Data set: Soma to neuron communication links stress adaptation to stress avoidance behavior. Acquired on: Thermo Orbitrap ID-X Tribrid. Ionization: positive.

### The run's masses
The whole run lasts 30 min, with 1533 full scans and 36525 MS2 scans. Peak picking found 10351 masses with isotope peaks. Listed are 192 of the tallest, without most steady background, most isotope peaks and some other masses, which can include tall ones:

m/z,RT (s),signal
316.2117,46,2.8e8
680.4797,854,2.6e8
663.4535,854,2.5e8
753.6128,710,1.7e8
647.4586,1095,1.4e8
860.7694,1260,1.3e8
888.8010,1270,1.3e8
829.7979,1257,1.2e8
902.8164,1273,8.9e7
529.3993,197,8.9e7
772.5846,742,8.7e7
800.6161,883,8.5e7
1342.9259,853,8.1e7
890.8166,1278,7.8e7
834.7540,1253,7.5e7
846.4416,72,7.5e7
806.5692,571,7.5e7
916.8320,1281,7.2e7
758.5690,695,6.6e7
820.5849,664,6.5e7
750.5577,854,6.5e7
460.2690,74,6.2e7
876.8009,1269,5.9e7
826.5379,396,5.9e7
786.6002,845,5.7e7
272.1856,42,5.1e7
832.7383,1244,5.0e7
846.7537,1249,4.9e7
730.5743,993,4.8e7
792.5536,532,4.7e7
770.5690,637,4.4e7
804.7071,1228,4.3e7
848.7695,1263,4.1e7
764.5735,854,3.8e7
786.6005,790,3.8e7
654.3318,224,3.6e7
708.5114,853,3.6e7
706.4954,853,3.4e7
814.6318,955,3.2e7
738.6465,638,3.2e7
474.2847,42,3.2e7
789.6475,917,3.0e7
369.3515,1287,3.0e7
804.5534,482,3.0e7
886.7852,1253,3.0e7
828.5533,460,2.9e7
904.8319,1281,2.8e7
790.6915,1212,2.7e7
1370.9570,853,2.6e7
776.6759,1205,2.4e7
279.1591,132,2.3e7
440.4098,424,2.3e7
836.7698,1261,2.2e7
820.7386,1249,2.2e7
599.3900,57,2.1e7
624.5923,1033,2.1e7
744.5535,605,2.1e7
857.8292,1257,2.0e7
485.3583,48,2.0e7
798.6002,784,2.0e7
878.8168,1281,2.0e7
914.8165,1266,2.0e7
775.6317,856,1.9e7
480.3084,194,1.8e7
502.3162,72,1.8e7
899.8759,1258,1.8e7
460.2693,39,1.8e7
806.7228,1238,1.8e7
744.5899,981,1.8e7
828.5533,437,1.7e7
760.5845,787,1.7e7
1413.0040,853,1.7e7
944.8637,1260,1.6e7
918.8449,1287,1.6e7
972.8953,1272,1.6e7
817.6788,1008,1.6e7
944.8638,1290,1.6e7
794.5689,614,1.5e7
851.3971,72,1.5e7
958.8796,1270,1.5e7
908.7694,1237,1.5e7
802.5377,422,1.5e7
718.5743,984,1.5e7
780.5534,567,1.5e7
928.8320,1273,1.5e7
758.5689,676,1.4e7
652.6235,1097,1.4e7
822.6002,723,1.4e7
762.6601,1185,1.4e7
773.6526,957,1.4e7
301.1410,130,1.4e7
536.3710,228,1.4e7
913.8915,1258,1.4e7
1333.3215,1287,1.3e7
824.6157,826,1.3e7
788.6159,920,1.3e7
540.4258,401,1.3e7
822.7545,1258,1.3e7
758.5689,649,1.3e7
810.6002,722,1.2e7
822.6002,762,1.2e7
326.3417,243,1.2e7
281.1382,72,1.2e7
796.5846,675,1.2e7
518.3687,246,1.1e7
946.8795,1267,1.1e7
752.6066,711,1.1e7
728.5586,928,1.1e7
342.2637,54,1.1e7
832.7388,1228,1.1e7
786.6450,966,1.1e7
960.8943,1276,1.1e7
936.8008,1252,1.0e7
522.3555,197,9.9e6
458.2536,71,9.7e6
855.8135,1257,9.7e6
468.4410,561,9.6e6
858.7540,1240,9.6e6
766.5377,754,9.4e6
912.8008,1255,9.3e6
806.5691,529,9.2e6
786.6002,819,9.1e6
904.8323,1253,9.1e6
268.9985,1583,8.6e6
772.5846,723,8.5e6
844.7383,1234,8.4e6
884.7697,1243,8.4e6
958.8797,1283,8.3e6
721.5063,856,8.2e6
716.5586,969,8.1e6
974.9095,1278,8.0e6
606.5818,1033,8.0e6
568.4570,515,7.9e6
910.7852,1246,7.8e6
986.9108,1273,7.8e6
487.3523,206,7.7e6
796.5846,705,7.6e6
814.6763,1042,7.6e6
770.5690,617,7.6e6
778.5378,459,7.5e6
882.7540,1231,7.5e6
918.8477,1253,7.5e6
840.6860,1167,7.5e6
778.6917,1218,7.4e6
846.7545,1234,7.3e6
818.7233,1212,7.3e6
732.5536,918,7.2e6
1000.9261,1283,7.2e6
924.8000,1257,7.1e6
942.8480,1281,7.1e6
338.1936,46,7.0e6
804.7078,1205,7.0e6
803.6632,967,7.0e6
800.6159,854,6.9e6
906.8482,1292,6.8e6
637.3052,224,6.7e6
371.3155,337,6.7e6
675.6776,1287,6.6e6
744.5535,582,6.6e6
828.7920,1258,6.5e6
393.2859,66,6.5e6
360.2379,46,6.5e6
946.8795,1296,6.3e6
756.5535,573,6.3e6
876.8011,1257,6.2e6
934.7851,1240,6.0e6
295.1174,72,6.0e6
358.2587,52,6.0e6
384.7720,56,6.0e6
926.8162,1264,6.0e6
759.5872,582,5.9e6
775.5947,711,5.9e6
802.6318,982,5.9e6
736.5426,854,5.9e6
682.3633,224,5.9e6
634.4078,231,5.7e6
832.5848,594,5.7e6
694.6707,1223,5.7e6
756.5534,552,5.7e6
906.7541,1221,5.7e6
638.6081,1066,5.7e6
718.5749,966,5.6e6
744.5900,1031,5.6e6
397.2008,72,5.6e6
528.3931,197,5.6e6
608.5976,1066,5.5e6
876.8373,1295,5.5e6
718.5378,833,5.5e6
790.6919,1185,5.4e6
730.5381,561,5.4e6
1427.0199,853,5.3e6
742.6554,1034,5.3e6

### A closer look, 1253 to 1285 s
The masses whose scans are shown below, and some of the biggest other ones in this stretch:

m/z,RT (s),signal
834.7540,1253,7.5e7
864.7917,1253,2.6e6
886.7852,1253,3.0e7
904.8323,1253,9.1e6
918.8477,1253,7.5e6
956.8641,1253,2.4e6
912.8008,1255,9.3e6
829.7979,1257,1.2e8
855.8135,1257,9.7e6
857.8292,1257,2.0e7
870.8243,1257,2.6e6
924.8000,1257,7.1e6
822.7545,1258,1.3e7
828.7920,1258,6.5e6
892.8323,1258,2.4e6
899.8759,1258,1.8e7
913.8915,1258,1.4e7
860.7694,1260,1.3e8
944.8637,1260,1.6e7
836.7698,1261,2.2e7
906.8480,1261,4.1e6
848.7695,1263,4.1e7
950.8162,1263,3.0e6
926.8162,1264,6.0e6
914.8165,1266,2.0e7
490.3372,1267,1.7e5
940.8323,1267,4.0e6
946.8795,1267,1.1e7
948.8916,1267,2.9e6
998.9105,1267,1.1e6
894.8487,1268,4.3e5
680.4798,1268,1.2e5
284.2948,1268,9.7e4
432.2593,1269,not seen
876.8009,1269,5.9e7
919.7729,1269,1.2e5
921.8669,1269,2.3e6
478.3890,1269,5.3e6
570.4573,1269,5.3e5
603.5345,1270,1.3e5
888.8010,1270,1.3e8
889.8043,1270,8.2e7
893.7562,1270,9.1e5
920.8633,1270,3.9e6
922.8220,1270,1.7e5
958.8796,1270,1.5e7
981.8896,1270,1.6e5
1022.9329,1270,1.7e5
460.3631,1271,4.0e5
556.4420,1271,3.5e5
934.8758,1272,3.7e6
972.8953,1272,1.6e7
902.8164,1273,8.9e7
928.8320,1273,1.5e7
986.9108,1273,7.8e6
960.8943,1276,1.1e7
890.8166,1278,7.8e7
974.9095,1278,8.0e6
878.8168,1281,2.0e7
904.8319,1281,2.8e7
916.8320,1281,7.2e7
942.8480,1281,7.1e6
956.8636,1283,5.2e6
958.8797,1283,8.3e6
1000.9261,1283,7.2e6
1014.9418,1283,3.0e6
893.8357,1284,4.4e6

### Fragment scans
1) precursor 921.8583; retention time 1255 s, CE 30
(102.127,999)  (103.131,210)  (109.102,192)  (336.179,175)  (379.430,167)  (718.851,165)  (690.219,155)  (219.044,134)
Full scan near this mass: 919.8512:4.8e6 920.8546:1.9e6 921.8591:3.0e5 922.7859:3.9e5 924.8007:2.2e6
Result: Ion formula C57H113N2O6+; adduct and structure open. This ion alone may not settle the call.
Assigned peaks: 379.430 C27H55+ | 102.127 C6H16N+

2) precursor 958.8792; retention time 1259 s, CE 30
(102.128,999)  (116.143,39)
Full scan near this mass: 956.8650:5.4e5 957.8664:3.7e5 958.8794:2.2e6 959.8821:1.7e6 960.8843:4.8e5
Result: Ion formula probably C61H116NO6+. Class: Glycerolipids.

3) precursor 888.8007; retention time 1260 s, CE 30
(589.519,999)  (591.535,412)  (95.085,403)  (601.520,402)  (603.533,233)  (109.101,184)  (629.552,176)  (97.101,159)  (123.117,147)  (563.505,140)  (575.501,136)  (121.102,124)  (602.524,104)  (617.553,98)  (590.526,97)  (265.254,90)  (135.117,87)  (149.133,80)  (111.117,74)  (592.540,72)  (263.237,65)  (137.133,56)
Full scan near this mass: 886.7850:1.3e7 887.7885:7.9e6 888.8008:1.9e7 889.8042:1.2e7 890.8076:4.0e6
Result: [M+NH4]+ of TG 53:3, C56H102O6 (rule-based lipid annotation).
Assigned peaks: 603.533 C39H71O4+ | 591.535 C38H71O4+ | 589.519 C38H69O4+ | 575.501 C37H67O4+ | 263.237 C18H31O+ | 149.133 C11H17+ | 137.133 C10H17+ | 135.117 C10H15+ | 123.117 C9H15+ | 121.102 C9H13+ | 111.117 C8H15+ | 109.101 C8H13+ | 97.101 C7H13+ | 95.085 C7H11+

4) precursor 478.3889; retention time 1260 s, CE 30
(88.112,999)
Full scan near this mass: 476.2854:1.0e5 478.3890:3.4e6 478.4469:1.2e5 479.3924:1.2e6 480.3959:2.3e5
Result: Ion formula C29H52NO4+; adduct and structure open. Class: Steroids and steroid derivatives. This scan alone may not settle the call.
Assigned peaks: 88.112 C5H14N+

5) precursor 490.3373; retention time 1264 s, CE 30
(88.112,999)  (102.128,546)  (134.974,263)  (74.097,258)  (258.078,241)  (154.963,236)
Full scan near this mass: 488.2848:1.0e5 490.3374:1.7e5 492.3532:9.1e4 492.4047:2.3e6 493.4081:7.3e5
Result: Low-mass fragments fit 102.128 C6H16N+, 88.112 C5H14N+, 74.097 C4H12N+.

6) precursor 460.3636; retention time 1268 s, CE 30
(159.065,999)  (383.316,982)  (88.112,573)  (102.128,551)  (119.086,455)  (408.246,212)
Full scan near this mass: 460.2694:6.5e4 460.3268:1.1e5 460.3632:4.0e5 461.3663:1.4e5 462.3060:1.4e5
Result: Ion formula C25H50NO6+; adduct and structure open.
Assigned peaks: 383.316 C23H43O4+ loss of C2H7NO2 | 159.065 C7H11O4+ | 119.086 C9H11+

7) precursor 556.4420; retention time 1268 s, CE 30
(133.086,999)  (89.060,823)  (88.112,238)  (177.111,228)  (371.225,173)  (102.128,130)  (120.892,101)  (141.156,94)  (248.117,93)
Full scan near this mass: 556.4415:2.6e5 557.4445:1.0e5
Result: Ion formula C28H62NO9+; adduct and structure open. Class: Organooxygen compounds.
Assigned peaks: 177.111 C8H17O4+ | 133.086 C6H13O3+ | 89.060 C4H9O2+

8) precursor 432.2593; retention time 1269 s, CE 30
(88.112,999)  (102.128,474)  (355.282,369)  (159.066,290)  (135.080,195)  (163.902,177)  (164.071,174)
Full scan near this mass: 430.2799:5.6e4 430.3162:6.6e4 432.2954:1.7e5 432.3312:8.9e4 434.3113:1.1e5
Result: Low-mass fragments fit 135.080 C9H11O+, 102.128 C6H16N+, 88.112 C5H14N+.

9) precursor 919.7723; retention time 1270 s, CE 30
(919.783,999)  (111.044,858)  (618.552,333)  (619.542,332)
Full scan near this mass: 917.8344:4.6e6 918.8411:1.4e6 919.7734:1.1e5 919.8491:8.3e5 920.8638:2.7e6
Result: Ion formula probably C58H104NaO6+.
Assigned peaks: 619.542 C41H72NaO2+ | 111.044 C6H7O2+

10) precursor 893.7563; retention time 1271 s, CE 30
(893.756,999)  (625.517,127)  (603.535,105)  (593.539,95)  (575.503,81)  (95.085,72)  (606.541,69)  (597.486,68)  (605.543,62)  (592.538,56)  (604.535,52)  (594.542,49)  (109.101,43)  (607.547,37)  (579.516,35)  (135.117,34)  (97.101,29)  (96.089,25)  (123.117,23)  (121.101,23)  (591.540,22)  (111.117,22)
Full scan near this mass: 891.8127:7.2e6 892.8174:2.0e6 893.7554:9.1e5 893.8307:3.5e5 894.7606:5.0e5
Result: Appears at about the same time as scan 3, and together they fit one molecule, C56H102O6, as [M+NH4]+ there and [M+Na]+ here. So this ion is probably C56H102NaO6+.
Assigned peaks: 893.756 precursor | 603.535 C39H71O4+ | 575.503 C37H67O4+ | 135.117 C10H15+ | 123.117 C9H15+ | 121.101 C9H13+ | 111.117 C8H15+ | 109.101 C8H13+ | 97.101 C7H13+ | 95.085 C7H11+

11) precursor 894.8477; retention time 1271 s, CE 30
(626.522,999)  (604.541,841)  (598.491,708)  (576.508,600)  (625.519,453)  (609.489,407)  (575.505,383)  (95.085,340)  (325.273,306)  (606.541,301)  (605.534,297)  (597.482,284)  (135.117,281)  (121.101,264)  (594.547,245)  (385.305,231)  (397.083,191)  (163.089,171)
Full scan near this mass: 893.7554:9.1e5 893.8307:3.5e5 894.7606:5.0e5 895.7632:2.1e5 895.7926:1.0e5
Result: Ion formula probably C56H112NO6+.

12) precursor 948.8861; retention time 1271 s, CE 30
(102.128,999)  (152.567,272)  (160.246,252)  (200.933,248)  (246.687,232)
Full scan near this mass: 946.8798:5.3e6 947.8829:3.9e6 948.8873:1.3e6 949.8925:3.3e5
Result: Ion formula probably C60H116NO6+. What was isolated is the M+2 isotope of that ion.

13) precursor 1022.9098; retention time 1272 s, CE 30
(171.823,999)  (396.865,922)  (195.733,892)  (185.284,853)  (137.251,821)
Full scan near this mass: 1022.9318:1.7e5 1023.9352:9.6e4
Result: Ion formula probably C64H121NNaO6+. This ion alone may not settle the call. Some main peaks are unassigned, so the spectrum may be mixed.

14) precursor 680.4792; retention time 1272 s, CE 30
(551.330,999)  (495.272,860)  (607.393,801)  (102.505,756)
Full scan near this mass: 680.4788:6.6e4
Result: Ion formula C42H67NO4P+; adduct and structure open. This ion alone may not settle the call.

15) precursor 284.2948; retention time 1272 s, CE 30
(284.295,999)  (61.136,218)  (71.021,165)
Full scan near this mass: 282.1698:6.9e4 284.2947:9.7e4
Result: Ion formula C18H38NO+; adduct and structure open. This scan alone may not settle the call.

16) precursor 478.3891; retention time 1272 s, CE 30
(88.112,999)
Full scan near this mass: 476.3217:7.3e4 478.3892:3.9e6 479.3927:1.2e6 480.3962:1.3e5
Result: Ion formula C29H52NO4+; adduct and structure open.
Assigned peaks: 88.112 C5H14N+

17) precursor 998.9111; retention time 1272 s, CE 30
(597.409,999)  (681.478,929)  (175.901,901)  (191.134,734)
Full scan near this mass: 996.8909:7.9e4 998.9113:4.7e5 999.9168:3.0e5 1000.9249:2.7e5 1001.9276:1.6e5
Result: Ion formula probably C64H120NO6+. Some main peaks are unassigned, so the spectrum may be mixed.

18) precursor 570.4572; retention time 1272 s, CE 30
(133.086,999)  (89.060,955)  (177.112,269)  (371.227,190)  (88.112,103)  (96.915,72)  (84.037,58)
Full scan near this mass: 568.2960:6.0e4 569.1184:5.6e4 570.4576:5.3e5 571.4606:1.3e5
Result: Likely formula C29H60O9 ([M+NH4]+, ion C29H64NO9+). Class: Organooxygen compounds.
Ranked candidates for C29H60O9 [M+NH4]+: 0.26 CCCCCCCCCCCC(C)OCCOCCOCCOCCOCCOCCOCCOCCO | 0.14 CCCCCCCCCCCCCOCCOCCOCCOCCOCCOCCOCCOCCO | 0.04 CCCCCCCCCCC(CC)OCCOCCOCCOCCOCCOCCOCCOCCO (in silico) | 0.03 CCCCCCC(CCCCCC)OCCOCCOCCOCCOCCOCCOCCOCCO (in silico) | 0.53 not listed
Assigned peaks: 371.227 C16H35O9+ | 177.112 C8H17O4+ | 133.086 C6H13O3+ | 89.060 C4H9O2+

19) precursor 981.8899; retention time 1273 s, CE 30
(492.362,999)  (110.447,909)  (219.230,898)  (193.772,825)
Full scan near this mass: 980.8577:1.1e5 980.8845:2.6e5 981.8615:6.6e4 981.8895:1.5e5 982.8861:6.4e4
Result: Ion formula probably C60H118NO8+. What was isolated is the M+1 isotope of that ion.

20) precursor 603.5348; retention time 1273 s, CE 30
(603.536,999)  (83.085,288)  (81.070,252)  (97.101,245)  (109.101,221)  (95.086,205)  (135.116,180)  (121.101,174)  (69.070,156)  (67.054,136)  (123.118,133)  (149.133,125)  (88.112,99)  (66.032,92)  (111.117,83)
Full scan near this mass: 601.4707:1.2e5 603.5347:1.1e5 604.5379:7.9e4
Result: Likely formula C39H72O5 ([M+H-H2O]+, ion C39H71O4+). Class: Glycerolipids.
Assigned peaks: 603.536 precursor | 149.133 C11H17+ | 135.116 C10H15+ | 121.101 C9H13+ | 111.117 C8H15+ | 109.101 C8H13+ | 97.101 C7H13+ | 95.086 C7H11+ | 83.085 C6H11+ | 81.070 C6H9+ | 69.070 C5H9+ | 67.054 C5H7+

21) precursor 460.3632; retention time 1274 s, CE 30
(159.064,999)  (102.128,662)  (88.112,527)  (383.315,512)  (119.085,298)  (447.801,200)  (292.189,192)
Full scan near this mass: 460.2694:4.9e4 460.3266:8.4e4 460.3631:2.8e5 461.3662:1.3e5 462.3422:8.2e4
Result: Ion formula C25H50NO6+; adduct and structure open.
Assigned peaks: 383.315 C23H43O4+ loss of C2H7NO2 | 159.064 C7H11O4+ | 119.085 C9H11+

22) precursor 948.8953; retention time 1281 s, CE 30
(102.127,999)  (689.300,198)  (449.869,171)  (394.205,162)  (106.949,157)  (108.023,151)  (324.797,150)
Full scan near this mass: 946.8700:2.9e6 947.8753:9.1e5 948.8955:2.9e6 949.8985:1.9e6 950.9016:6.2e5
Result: Ion formula probably C60H118NO6+.

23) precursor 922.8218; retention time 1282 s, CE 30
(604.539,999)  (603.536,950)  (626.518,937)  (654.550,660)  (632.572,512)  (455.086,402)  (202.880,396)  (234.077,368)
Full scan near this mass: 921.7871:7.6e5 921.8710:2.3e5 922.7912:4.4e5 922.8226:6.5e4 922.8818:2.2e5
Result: Ion formula probably C58H109NNaO5+. This ion alone may not settle the call. The spectrum may be mixed.

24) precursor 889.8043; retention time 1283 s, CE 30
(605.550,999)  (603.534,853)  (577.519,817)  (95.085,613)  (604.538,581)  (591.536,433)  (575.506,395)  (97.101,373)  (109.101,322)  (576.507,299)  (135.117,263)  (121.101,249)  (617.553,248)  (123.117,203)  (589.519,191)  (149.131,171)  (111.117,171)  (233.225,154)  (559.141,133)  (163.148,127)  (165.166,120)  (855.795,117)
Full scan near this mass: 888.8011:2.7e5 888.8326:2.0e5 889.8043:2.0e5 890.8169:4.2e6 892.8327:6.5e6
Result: Ion formula probably C56H106NO6+.

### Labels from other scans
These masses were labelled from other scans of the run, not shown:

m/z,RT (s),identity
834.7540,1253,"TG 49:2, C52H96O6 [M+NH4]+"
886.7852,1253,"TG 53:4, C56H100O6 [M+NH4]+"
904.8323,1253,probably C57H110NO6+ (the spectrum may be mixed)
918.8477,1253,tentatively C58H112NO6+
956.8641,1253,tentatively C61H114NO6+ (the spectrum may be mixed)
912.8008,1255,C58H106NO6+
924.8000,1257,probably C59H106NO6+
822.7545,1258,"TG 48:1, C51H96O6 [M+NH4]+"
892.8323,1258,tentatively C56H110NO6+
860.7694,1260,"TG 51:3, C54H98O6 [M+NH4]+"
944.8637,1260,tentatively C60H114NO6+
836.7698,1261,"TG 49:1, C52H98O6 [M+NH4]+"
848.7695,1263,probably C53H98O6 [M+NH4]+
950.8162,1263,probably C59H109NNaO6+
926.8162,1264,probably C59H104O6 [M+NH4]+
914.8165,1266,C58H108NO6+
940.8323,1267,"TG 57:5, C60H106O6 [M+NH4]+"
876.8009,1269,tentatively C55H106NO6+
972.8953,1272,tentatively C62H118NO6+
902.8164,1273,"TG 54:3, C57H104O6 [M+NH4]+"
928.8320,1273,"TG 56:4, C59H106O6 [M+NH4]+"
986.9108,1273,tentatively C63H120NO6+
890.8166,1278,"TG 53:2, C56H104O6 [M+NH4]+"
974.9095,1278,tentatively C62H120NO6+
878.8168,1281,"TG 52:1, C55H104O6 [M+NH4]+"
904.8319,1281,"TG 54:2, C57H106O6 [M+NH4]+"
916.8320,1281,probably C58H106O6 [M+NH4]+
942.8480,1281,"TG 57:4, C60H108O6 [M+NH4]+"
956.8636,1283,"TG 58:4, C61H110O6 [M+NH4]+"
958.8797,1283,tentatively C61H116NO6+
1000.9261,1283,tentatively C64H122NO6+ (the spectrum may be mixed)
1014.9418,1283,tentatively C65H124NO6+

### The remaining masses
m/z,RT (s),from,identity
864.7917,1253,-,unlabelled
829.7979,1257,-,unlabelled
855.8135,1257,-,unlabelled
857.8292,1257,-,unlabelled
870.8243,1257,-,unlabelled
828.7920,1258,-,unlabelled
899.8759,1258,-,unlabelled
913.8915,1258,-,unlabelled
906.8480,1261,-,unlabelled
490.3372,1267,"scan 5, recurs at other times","unlabelled (perhaps background, or a peak's tail)"
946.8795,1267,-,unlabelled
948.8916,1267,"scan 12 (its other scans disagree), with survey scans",probably an isotope peak of 946.8795
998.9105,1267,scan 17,tentatively C64H120NO6+ (the spectrum may be mixed)
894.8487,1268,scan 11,tentatively C56H112NO6+
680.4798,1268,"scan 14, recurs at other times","probably C42H67NO4P+ (perhaps background, or a peak's tail)"
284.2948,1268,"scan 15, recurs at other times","probably C18H38NO+ (perhaps background, or a peak's tail)"
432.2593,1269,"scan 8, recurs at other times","unlabelled (perhaps background, or a peak's tail)"
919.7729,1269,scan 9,tentatively C58H104NaO6+
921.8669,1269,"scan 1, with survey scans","probably an isotope peak of 920.8633, and not the ion that its scan alone suggests"
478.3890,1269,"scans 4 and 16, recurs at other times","probably C29H52NO4+ (perhaps background, or a peak's tail)"
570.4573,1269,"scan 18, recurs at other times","probably C29H60O9 [M+NH4]+ (perhaps background, or a peak's tail)"
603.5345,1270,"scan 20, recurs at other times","probably C39H72O5 [M+H-H2O]+ (perhaps background, or a peak's tail)"
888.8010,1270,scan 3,"TG 53:3, C56H102O6 [M+NH4]+"
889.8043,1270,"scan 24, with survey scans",probably an isotope peak of 888.8010
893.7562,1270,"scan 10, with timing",probably [M+Na]+ of the molecule that gives 888.8010 (TG 53:3)
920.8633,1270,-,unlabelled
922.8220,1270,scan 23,tentatively C58H109NNaO5+ (the spectrum may be mixed)
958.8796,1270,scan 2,tentatively C61H116NO6+
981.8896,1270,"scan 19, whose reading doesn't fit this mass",unlabelled
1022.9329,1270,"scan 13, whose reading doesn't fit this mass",unlabelled
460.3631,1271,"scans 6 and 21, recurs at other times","C25H50NO6+ (perhaps background, or a peak's tail)"
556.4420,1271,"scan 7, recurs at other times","C28H62NO9+ (perhaps background, or a peak's tail)"
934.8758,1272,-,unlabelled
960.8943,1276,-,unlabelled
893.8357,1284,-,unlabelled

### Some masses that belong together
- At 1270 s, 2 masses probably come from one molecule, TG 53:3 (C56H102O6): 888.8010 [M+NH4]+ and 893.7562 [M+Na]+.